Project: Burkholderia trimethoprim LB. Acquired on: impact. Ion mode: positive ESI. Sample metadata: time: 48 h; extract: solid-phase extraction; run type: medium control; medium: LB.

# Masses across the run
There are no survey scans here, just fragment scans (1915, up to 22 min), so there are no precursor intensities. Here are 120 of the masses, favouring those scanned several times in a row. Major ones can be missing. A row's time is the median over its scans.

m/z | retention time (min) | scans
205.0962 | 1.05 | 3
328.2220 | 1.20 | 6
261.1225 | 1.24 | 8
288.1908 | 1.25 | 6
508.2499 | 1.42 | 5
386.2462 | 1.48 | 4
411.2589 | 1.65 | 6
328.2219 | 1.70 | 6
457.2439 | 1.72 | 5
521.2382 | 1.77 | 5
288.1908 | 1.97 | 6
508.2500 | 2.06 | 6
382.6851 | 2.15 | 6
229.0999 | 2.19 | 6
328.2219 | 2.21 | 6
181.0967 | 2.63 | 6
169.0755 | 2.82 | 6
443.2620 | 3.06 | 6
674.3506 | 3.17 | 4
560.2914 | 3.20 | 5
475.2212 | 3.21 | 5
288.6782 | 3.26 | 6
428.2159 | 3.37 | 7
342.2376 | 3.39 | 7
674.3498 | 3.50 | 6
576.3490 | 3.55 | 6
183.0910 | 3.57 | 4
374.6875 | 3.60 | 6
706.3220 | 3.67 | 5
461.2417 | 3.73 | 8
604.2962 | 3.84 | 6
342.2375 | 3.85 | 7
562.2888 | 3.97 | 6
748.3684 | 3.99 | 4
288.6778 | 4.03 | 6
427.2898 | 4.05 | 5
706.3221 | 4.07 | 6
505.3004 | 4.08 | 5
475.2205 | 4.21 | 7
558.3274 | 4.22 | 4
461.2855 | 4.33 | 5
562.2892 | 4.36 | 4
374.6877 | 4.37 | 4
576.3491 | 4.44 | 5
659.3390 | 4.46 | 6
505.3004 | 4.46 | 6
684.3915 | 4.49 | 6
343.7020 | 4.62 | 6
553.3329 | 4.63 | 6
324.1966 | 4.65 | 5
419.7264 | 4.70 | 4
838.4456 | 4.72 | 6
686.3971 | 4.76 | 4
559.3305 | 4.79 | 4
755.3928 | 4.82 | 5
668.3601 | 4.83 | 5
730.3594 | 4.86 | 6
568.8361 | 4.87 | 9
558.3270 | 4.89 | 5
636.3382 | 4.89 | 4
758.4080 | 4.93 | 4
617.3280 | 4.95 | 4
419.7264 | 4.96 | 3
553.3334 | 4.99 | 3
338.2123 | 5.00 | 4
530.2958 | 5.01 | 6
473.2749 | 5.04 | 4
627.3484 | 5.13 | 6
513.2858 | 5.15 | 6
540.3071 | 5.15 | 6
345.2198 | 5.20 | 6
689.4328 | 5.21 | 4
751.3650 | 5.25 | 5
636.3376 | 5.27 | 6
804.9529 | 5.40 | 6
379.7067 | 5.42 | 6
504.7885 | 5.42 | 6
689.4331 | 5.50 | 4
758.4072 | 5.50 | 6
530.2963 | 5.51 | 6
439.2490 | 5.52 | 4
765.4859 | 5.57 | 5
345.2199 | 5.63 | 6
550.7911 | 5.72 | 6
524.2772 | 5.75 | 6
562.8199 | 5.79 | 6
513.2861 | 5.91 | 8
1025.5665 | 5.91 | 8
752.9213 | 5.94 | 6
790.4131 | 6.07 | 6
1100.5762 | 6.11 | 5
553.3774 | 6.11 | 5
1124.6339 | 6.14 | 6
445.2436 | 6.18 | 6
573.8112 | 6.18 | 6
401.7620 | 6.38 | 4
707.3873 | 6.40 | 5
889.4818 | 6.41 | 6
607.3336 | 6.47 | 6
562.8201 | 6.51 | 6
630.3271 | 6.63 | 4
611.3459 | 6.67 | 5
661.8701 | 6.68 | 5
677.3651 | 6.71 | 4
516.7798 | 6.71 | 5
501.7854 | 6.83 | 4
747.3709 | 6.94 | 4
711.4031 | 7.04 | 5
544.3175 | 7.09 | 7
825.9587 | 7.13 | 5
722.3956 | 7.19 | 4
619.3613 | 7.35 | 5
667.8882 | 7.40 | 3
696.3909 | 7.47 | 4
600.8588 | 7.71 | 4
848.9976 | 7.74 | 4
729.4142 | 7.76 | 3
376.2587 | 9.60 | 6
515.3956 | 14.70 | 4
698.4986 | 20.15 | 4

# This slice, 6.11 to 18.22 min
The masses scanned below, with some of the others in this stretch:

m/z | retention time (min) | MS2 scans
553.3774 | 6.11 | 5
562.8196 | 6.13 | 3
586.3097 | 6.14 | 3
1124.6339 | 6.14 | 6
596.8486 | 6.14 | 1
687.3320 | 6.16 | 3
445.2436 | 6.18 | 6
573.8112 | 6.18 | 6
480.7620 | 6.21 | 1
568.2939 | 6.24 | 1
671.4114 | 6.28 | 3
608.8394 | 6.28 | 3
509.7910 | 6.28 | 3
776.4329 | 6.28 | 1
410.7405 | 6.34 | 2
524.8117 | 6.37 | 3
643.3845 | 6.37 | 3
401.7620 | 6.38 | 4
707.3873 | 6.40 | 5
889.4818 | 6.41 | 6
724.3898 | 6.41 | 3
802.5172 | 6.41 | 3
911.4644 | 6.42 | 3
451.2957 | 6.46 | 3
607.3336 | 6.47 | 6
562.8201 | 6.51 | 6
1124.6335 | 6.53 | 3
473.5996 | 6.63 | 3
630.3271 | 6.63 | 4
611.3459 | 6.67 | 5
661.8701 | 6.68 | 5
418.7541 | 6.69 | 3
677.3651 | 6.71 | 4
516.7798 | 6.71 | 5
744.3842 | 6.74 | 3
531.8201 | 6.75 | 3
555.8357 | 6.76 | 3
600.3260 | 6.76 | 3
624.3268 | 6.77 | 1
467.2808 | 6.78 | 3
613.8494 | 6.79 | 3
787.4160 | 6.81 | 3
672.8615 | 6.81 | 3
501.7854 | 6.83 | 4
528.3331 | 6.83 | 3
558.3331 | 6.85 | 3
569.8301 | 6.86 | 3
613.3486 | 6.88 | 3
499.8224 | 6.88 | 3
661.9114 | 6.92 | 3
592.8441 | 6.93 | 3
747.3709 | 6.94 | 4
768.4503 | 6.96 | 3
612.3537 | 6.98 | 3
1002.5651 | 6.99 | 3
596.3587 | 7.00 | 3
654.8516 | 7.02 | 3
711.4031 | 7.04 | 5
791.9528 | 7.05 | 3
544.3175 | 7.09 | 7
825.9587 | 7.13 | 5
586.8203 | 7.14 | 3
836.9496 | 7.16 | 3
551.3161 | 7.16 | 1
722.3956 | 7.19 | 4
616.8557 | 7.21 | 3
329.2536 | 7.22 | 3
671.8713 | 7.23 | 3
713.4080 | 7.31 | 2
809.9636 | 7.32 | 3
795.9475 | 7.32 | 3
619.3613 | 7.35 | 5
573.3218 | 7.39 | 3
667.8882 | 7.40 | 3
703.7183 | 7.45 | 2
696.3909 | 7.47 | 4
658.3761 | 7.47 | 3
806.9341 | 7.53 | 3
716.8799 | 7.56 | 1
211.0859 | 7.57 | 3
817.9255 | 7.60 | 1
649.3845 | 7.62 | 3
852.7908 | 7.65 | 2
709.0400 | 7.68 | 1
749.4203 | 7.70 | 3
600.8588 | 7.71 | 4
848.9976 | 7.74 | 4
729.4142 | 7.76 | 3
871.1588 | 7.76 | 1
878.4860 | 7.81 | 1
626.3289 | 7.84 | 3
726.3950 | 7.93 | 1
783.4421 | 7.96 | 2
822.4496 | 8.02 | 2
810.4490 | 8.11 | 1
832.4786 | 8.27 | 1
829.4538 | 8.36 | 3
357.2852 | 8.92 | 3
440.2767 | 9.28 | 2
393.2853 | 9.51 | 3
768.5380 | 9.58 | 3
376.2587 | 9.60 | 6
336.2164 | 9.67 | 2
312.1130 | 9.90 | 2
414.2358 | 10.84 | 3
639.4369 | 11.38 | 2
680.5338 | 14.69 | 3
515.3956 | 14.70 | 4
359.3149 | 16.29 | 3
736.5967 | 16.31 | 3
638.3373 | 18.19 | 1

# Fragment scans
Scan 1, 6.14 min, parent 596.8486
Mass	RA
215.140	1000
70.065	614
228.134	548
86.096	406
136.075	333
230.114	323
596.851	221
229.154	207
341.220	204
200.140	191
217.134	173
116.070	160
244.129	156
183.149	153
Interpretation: Low-mass fragments fit 116.070 C5H10NO2+, 86.096 C5H12N+, 70.065 C4H8N+. Often a marker: 86.096 (leucine or isoleucine immonium), 70.065 (proline immonium); isomers are possible. Formula: undetermined. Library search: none.

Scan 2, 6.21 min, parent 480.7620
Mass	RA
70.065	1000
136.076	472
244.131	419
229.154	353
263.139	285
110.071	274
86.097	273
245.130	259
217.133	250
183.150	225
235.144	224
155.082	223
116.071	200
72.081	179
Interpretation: Low-mass fragments fit 136.076 C8H10NO+, 116.071 C5H10NO2+, 86.097 C5H12N+, 72.081 C4H10N+, 70.065 C4H8N+. Often a marker: 136.076 (tyrosine immonium), 86.097 (leucine or isoleucine immonium), 70.065 (proline immonium); isomers are possible. Formula: undetermined. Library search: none.

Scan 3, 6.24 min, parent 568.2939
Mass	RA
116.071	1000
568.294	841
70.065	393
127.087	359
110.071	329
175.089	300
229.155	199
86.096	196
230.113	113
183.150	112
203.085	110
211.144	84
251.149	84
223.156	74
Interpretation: Low-mass fragments fit 127.087 C6H11N2O+, 116.071 C5H10NO2+, 86.096 C5H12N+, 70.065 C4H8N+. Often a marker: 86.096 (leucine or isoleucine immonium), 70.065 (proline immonium); isomers are possible. Formula: undetermined. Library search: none.

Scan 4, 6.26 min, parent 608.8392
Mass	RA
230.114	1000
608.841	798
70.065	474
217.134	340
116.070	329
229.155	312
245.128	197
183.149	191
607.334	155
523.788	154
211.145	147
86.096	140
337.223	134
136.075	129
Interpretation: Low-mass fragments fit 116.070 C5H10NO2+, 86.096 C5H12N+, 70.065 C4H8N+. Often a marker: 70.065 (proline immonium); isomers are possible. Formula: undetermined. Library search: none.

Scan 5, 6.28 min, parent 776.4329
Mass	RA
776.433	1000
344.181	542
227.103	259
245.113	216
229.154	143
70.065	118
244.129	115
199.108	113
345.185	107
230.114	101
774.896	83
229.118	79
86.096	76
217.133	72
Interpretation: Low-mass fragments fit 86.096 C5H12N+, 70.065 C4H8N+. Often a marker: 70.065 (proline immonium); isomers are possible. Formula: undetermined. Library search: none.

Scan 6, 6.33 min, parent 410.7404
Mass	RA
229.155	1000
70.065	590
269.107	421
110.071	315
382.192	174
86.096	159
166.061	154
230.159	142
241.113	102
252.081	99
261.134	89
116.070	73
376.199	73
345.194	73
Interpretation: Low-mass fragments fit 116.070 C5H10NO2+, 86.096 C5H12N+, 70.065 C4H8N+. Often a marker: 86.096 (leucine or isoleucine immonium), 70.065 (proline immonium); isomers are possible. Formula: undetermined. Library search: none.

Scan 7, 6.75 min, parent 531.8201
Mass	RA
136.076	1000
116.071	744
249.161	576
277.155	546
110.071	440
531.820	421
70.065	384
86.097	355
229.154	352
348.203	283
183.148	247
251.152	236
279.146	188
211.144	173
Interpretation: Low-mass fragments fit 136.076 C8H10NO+, 116.071 C5H10NO2+, 110.071 C5H8N3+, 86.097 C5H12N+, 70.065 C4H8N+. Often a marker: 136.076 (tyrosine immonium), 110.071 (histidine immonium), 86.097 (leucine or isoleucine immonium); isomers are possible. Formula: undetermined. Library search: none.

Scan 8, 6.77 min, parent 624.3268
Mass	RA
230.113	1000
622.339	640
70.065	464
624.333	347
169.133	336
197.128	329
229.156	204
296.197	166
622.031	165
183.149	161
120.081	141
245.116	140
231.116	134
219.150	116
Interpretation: Low-mass fragments fit 169.133 C9H17N2O+, 70.065 C4H8N+. Often a marker: 70.065 (proline immonium); isomers are possible. Formula: undetermined. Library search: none.

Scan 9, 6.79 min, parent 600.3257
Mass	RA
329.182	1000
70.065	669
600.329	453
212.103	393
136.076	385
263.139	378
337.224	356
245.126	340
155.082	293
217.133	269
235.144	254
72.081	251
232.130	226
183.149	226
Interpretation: Low-mass fragments fit 155.082 C7H11N2O2+, 136.076 C8H10NO+, 72.081 C4H10N+, 70.065 C4H8N+. Often a marker: 136.076 (tyrosine immonium), 70.065 (proline immonium); isomers are possible. Formula: undetermined. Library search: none.

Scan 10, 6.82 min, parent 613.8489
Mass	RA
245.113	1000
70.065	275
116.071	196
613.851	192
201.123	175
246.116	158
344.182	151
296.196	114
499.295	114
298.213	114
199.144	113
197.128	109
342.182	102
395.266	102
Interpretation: Low-mass fragments fit 116.071 C5H10NO2+, 70.065 C4H8N+. Often a marker: 70.065 (proline immonium); isomers are possible. Formula: undetermined. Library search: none.

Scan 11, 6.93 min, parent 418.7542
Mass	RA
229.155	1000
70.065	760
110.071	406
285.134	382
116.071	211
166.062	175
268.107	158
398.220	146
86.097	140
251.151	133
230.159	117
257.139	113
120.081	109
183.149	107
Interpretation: Low-mass fragments fit 116.071 C5H10NO2+, 110.071 C5H8N3+, 86.097 C5H12N+, 70.065 C4H8N+. Often a marker: 110.071 (histidine immonium), 70.065 (proline immonium); isomers are possible. Formula: undetermined. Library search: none.

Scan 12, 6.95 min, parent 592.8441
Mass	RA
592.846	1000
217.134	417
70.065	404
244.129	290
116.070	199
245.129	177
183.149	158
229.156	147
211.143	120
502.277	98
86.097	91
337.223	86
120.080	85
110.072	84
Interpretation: Low-mass fragments fit 116.070 C5H10NO2+, 86.097 C5H12N+, 70.065 C4H8N+. Often a marker: 86.097 (leucine or isoleucine immonium), 70.065 (proline immonium); isomers are possible. Formula: undetermined. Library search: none.

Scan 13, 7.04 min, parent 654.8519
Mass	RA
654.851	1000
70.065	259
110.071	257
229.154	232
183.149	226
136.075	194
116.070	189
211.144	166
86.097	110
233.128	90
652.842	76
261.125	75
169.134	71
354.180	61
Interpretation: Low-mass fragments fit 169.134 C9H17N2O+, 116.070 C5H10NO2+, 110.071 C5H8N3+, 86.097 C5H12N+, 70.065 C4H8N+. Often a marker: 110.071 (histidine immonium), 86.097 (leucine or isoleucine immonium), 70.065 (proline immonium); isomers are possible. Formula: undetermined. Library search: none.

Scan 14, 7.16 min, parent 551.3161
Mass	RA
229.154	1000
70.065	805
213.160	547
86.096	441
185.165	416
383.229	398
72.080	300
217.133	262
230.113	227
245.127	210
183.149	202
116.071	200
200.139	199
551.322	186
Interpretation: Low-mass fragments fit 116.071 C5H10NO2+, 86.096 C5H12N+, 72.080 C4H10N+, 70.065 C4H8N+. Often a marker: 86.096 (leucine or isoleucine immonium), 70.065 (proline immonium); isomers are possible. Formula: undetermined. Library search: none.

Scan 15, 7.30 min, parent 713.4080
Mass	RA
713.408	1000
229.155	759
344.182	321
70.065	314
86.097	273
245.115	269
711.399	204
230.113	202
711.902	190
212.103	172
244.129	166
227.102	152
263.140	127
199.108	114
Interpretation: Low-mass fragments fit 86.097 C5H12N+, 70.065 C4H8N+. Often a marker: 86.097 (leucine or isoleucine immonium), 70.065 (proline immonium); isomers are possible. Formula: undetermined. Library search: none.

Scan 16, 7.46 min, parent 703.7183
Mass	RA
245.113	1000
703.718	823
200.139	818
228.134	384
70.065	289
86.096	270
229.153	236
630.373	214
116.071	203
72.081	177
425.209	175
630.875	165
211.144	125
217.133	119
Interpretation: Low-mass fragments fit 116.071 C5H10NO2+, 86.096 C5H12N+, 72.081 C4H10N+, 70.065 C4H8N+. Often a marker: 86.096 (leucine or isoleucine immonium), 70.065 (proline immonium); isomers are possible. Formula: undetermined. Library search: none.

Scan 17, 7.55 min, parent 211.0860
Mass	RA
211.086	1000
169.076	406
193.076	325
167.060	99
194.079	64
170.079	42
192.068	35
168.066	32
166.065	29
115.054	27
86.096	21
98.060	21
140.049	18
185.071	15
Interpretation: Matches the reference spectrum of 1-acetyl beta carboline. Formula C13H10N2O, ion [M+H]+, structure CC(=O)c1nccc2c1[nH]c1ccccc12. Class: Alkaloids and derivatives / Harmala alkaloids.
Assigned peaks:
m/z 166.065 C12H8N+ (CH3NO lost)
m/z 167.060 C11H7N2+ (C2H4O lost)
m/z 169.076 C11H9N2+ (C2H2O lost)
m/z 185.071 C11H9N2O+ (C2H2 lost)
m/z 193.076 C13H9N2+ (H2O lost)
m/z 211.086 precursor

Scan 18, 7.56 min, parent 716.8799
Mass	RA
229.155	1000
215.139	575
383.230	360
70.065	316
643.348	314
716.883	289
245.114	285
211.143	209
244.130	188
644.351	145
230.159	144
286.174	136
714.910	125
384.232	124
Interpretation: Low-mass fragments fit 70.065 C4H8N+. Often a marker: 70.065 (proline immonium); isomers are possible. Formula: undetermined. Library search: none.

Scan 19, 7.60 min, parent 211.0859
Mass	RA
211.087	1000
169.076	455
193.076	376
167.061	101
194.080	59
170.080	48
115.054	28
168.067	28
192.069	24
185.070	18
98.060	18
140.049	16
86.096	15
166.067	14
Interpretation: [M+H]+, C13H10N2O, CC(=O)c1nccc2c1[nH]c1ccccc12, 1-acetyl beta carboline [level 2]. Class: Harmala alkaloids.
Assigned peaks:
m/z 169.076 C11H9N2+ (C2H2O lost)
m/z 185.070 C11H9N2O+ (C2H2 lost)
m/z 193.076 C13H9N2+ (H2O lost)
m/z 211.087 precursor

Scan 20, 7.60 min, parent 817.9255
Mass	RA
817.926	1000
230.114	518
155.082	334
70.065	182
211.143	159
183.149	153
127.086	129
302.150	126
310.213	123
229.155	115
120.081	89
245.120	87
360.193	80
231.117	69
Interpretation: Low-mass fragments fit 127.086 C6H11N2O+, 70.065 C4H8N+. Often a marker: 70.065 (proline immonium); isomers are possible. Formula: undetermined. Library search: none.

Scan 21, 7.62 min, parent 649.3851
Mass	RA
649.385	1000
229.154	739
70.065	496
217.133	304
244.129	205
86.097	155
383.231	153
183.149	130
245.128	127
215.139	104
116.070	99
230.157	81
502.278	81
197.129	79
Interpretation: Low-mass fragments fit 116.070 C5H10NO2+, 70.065 C4H8N+. Often a marker: 70.065 (proline immonium); isomers are possible. Ranked ion formulas (unconfirmed): C35H57N2O7S+, score 0.14. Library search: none.

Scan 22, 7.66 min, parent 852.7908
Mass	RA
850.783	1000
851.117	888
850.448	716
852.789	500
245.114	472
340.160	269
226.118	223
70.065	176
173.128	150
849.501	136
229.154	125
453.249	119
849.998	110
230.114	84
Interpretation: Low-mass fragments fit 70.065 C4H8N+. Often a marker: 70.065 (proline immonium); isomers are possible. Formula: undetermined. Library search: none.

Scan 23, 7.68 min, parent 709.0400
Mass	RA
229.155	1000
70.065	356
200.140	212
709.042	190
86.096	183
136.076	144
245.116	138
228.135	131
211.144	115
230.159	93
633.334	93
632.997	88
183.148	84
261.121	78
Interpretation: Low-mass fragments fit 136.076 C8H10NO+, 86.096 C5H12N+, 70.065 C4H8N+. Often a marker: 86.096 (leucine or isoleucine immonium), 70.065 (proline immonium); isomers are possible. Formula: undetermined. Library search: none.

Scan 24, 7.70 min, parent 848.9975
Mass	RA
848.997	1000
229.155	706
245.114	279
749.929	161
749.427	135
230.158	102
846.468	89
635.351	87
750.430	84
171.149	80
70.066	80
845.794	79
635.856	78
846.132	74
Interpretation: Low-mass fragments fit 171.149 C9H19N2O+. Formula: undetermined. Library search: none.

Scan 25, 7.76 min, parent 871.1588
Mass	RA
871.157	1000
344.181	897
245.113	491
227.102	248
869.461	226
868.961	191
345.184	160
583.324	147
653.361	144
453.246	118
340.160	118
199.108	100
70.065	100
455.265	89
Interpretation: Low-mass fragments fit 70.065 C4H8N+. Formula: undetermined. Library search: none.

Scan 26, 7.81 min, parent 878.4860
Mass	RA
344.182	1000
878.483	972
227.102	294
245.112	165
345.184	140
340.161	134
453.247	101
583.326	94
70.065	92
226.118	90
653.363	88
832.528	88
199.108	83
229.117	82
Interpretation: Low-mass fragments fit 70.065 C4H8N+. Formula: undetermined. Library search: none.

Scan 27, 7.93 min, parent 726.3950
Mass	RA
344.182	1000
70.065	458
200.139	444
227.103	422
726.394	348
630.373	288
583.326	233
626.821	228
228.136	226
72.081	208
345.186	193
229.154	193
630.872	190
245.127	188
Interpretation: Low-mass fragments fit 72.081 C4H10N+, 70.065 C4H8N+. Often a marker: 70.065 (proline immonium); isomers are possible. Formula: undetermined. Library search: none.

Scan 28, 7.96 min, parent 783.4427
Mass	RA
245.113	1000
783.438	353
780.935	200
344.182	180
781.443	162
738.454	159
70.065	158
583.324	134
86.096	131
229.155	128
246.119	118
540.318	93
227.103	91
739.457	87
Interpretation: Low-mass fragments fit 86.096 C5H12N+, 70.065 C4H8N+. Often a marker: 70.065 (proline immonium); isomers are possible. Formula: undetermined. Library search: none.

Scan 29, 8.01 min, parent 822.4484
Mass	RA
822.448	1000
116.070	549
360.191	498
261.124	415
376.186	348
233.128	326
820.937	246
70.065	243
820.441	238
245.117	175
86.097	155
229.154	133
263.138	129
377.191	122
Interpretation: Low-mass fragments fit 116.070 C5H10NO2+, 86.097 C5H12N+, 70.065 C4H8N+. Often a marker: 86.097 (leucine or isoleucine immonium), 70.065 (proline immonium); isomers are possible. Formula: undetermined. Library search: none.

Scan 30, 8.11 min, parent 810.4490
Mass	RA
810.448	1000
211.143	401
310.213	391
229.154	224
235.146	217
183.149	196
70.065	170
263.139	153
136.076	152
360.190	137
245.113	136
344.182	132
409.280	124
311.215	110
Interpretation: Low-mass fragments fit 136.076 C8H10NO+, 70.065 C4H8N+. Often a marker: 136.076 (tyrosine immonium), 70.065 (proline immonium); isomers are possible. Formula: undetermined. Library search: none.

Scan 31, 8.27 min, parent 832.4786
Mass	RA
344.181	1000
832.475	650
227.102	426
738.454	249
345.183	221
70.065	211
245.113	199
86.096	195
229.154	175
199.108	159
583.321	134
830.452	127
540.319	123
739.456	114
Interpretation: Low-mass fragments fit 86.096 C5H12N+, 70.065 C4H8N+. Often a marker: 86.096 (leucine or isoleucine immonium), 70.065 (proline immonium); isomers are possible. Formula: undetermined. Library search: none.

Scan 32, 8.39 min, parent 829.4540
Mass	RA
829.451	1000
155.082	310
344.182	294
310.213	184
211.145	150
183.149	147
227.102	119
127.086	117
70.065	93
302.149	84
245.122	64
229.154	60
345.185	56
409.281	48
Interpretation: Low-mass fragments fit 155.082 C7H11N2O2+, 127.086 C6H11N2O+, 70.065 C4H8N+. Often a marker: 70.065 (proline immonium); isomers are possible. Formula: undetermined. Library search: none.

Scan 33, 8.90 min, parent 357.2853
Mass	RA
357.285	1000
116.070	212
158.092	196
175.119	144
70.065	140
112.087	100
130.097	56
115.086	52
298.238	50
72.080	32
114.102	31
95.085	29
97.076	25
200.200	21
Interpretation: Neutral formula C18H36N4O3 ([M+H]+); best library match Arg-C12:0, SMILES CCCCCCCCCCCC(=O)NC(CCCN=C(N)N)C(=O)O. Branching and double-bond position are not determined by this spectrum. (Carboxylic acids and derivatives).
Assigned peaks:
m/z 70.065 C4H8N+
m/z 72.080 C4H10N+
m/z 95.085 C7H11+
m/z 97.076 C5H9N2+
m/z 112.087 C5H10N3+
m/z 114.102 C5H12N3+
m/z 115.086 C5H11N2O+
m/z 116.070 C5H10NO2+
m/z 130.097 C5H12N3O+
m/z 158.092 C6H12N3O2+
m/z 175.119 C6H15N4O2+
m/z 200.200 C12H26NO+
m/z 298.238 C17H32NO3+ (CH5N3 lost)
m/z 357.285 precursor

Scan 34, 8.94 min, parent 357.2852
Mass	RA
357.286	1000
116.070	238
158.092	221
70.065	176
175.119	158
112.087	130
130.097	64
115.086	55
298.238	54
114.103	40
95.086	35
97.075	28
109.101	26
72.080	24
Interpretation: Putatively Arg-C12:0 (C18H36N4O3, [M+H]+): CCCCCCCCCCCC(=O)NC(CCCN=C(N)N)C(=O)O Branching and double-bond position are not determined by this spectrum. Class: Carboxylic acids and derivatives.
Assigned peaks:
m/z 70.065 C4H8N+
m/z 72.080 C4H10N+
m/z 95.086 C7H11+
m/z 97.075 C5H9N2+
m/z 109.101 C8H13+
m/z 112.087 C5H10N3+
m/z 114.103 C5H12N3+
m/z 115.086 C5H11N2O+
m/z 116.070 C5H10NO2+
m/z 130.097 C5H12N3O+
m/z 158.092 C6H12N3O2+
m/z 175.119 C6H15N4O2+
m/z 298.238 C17H32NO3+ (CH5N3 lost)
m/z 357.286 precursor

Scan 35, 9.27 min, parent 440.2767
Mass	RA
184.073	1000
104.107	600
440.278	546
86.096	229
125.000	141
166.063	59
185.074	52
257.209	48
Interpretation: lysophosphatidylcholine; LPC 12:0; C20H42NO7P; [M+H]+.
Assigned peaks:
m/z 86.096 C5H12N+
m/z 104.107 C5H14NO+
m/z 125.000 C2H6O4P+
m/z 166.063 C5H13NO3P+
m/z 184.073 C5H15NO4P+
m/z 440.278 precursor

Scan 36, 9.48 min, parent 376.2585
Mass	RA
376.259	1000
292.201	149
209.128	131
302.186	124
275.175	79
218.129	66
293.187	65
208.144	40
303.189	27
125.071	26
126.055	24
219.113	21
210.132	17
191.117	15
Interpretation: Ion formula C21H34N3O3+; adduct and structure open. Estimated probability 0.94. Likely class: Benzene and substituted derivatives.
Assigned peaks:
m/z 125.071 C6H9N2O+
m/z 126.055 C6H8NO2+
m/z 191.117 C11H15N2O+
m/z 208.144 C11H18N3O+
m/z 209.128 C11H17N2O2+
m/z 218.129 C12H16N3O+
m/z 219.113 C12H15N2O2+
m/z 275.175 C16H23N2O2+
m/z 292.201 C16H26N3O2+ (C5H8O lost)
m/z 293.187 C19H23N3+•
m/z 302.186 C17H24N3O2+ (C4H10O lost)
m/z 376.259 precursor

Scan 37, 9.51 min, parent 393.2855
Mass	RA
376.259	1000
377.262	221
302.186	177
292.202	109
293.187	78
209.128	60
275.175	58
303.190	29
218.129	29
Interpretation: Ion formula C21H37N4O3+; adduct and structure open. Estimated probability 0.97. Likely class: Benzene and substituted derivatives.
Assigned peaks:
m/z 209.128 C11H17N2O2+
m/z 275.175 C16H23N2O2+
m/z 292.202 C16H26N3O2+
m/z 302.186 C19H26O3+•
m/z 376.259 C21H34N3O3+ (NH3 lost)

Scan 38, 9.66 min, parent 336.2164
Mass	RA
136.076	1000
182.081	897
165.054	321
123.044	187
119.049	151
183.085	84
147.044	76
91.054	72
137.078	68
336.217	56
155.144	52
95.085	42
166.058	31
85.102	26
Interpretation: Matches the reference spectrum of C10:0 N-Acyl Tyrosine. Formula C19H29NO4, ion [M+H]+, structure c1(O)ccc(CC(NC(=O)CCCCCCCCC)C(=O)O)cc1. Belongs to Organic acids and derivatives / Carboxylic acids and derivatives.
Assigned peaks:
m/z 85.102 C6H13+ (*CCCCCC)
m/z 91.054 C7H7+ benzyl/tropylium
m/z 95.085 C7H11+
m/z 119.049 C8H7O+
m/z 123.044 C7H7O2+
m/z 136.076 C8H10NO+ tyrosine immonium
m/z 147.044 C9H7O2+
m/z 165.054 C9H9O3+ (*C(Cc1ccc(O)cc1)C(=O)O)
m/z 182.081 C9H12NO3+ (*NC(Cc1ccc(O)cc1)C(=O)O)
m/z 336.217 precursor

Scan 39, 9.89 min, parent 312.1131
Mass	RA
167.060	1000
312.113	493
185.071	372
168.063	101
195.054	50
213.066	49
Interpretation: Ion C20H14N3O+, likely [M+H]+ of C20H13N3O; structure open. Estimated probability 0.99.
Assigned peaks:
m/z 167.060 C11H7N2+
m/z 185.071 C11H9N2O+
m/z 195.054 C12H7N2O+
m/z 312.113 precursor
Structure candidates for C20H13N3O [M+H]+, most likely first:
(1H-Indol-3-yl)(9H-pyrido[3,4-b]indol-1-yl)methanone, O=C(c1c[nH]c2ccccc12)c1nccc2c1[nH]c1ccccc12, p=0.50
Marinoquinoline F, O=C(c1c[nH]c2ccccc12)c1nc2ccccc2c2cc[nH]c12, p=0.12
not listed, p=0.38

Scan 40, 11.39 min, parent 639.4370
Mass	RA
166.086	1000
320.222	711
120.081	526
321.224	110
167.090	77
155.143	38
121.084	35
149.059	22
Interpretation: Ion formula C38H59N2O6+; adduct and structure open. Estimated probability 0.97. Likely class: Carboxylic acids and derivatives.
Assigned peaks:
m/z 166.086 C9H12NO2+
m/z 320.222 C19H30NO3+

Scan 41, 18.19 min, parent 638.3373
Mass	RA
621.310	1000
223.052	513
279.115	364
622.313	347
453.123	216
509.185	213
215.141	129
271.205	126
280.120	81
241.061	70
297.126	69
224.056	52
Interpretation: Best ion formula, uncertain: C33H54NO7P2+. Estimated probability 0.67.
Assigned peaks:
m/z 223.052 C11H12O3P+
m/z 241.061 C11H14O4P+
m/z 271.205 C19H27O+
m/z 279.115 C15H20O3P+
m/z 453.123 C21H27O7P2+
m/z 509.185 C25H35O7P2+
m/z 621.310 C33H51O7P2+ (NH3 lost)
Structure candidates for C33H50O7P2 [M+NH4]+, most likely first:
CC(C)(C)c1ccc(OP2OCC3(CO2)COP(=O)(Oc2ccc(C(C)(C)C)cc2C(C)(C)C)OC3)c(C(C)(C)C)c1, p=0.45
not listed, p=0.55

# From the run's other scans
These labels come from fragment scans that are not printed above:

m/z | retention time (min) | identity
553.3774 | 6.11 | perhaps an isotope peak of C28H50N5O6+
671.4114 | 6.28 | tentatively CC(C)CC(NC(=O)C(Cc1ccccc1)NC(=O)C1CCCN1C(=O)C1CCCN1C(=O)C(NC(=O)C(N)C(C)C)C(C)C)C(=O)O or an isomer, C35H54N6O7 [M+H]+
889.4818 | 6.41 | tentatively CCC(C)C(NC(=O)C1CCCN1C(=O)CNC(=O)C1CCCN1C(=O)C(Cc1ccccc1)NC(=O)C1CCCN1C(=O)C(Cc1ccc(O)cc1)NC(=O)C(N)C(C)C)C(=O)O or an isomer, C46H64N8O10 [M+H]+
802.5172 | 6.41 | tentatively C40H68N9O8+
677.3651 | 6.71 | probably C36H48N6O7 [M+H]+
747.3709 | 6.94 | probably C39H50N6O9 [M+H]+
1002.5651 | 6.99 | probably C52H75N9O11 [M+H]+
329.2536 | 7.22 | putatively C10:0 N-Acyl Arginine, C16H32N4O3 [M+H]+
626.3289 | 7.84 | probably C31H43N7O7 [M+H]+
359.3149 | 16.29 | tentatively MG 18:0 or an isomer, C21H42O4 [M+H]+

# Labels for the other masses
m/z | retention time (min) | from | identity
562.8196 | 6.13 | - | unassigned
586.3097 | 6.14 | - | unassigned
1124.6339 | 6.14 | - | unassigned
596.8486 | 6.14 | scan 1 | unassigned
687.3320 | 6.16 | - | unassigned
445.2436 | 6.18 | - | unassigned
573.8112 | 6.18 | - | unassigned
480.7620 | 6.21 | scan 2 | unassigned
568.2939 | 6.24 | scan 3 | unassigned
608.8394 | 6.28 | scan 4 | unassigned
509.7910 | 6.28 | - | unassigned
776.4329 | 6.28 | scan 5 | unassigned
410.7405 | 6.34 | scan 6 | unassigned
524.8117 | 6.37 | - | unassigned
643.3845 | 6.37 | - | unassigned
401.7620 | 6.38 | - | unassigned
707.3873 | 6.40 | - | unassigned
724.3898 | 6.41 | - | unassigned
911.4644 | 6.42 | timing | probably [M+Na]+ of the molecule that gives 889.4818 (C46H64N8O10)
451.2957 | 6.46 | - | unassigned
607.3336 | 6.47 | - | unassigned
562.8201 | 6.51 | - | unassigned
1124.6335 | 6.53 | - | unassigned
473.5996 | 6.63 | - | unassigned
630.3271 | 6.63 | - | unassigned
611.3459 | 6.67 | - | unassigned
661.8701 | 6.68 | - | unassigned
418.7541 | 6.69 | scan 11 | unassigned
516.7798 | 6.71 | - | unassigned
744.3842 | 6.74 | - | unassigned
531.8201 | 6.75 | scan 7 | unassigned
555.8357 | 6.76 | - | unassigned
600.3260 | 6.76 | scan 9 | unassigned
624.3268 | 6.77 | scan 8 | unassigned
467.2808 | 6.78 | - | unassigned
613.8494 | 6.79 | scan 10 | unassigned
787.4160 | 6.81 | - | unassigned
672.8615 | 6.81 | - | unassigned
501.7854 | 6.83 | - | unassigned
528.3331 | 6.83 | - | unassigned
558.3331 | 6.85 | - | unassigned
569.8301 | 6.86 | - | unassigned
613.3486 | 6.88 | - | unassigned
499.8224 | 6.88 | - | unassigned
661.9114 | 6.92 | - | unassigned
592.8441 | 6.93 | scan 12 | unassigned
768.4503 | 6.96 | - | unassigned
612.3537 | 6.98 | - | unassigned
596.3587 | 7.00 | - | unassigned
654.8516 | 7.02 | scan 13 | unassigned
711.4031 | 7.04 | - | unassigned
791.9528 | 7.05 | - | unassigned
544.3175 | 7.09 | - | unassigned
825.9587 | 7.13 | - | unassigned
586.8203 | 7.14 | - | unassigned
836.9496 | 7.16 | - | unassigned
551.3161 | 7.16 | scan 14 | unassigned
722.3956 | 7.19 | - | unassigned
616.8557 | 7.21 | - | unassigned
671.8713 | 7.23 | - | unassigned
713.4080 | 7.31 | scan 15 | unassigned
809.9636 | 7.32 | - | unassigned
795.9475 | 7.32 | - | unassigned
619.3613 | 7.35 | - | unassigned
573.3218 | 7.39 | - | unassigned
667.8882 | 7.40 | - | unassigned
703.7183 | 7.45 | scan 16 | unassigned
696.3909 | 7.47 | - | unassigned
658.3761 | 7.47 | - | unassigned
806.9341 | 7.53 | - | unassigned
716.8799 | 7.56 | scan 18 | unassigned
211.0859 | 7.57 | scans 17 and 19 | putatively 1-acetyl beta carboline, C13H10N2O [M+H]+
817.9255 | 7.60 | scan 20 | unassigned
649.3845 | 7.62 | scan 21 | unassigned
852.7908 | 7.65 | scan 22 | unassigned
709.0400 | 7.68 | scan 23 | unassigned
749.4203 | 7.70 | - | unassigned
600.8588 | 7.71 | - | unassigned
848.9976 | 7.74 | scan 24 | unassigned
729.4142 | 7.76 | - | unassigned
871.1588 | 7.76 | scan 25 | unassigned
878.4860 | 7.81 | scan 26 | unassigned
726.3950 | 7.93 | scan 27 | unassigned
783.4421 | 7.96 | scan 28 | unassigned
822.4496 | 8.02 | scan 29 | unassigned
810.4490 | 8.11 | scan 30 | unassigned
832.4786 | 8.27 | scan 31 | unassigned
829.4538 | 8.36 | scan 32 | unassigned
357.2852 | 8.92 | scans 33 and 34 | putatively Arg-C12:0 or an isomer, C18H36N4O3 [M+H]+
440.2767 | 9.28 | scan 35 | LPC 12:0, C20H42NO7P [M+H]+
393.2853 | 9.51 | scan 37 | C21H37N4O3+
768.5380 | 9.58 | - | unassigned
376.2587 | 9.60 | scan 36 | C21H34N3O3+
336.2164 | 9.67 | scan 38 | putatively C10:0 N-Acyl Tyrosine, C19H29NO4 [M+H]+
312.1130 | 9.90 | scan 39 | probably C20H13N3O [M+H]+
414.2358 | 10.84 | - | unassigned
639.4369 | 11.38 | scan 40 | C38H59N2O6+
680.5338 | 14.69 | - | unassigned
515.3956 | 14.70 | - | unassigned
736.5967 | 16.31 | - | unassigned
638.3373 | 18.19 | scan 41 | tentatively C33H54NO7P2+

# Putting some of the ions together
- At 6.41 min, 2 masses probably come from one molecule, tentatively CCC(C)C(NC(=O)C1CCCN1C(=O)CNC(=O)C1CCCN1C(=O)C(Cc1ccccc1)NC(=O)C1CCCN1C(=O)C(Cc1ccc(O)cc1)NC(=O)C(N)C(C)C)C(=O)O or an isomer (C46H64N8O10): 889.4818 [M+H]+ and 911.4644 [M+Na]+.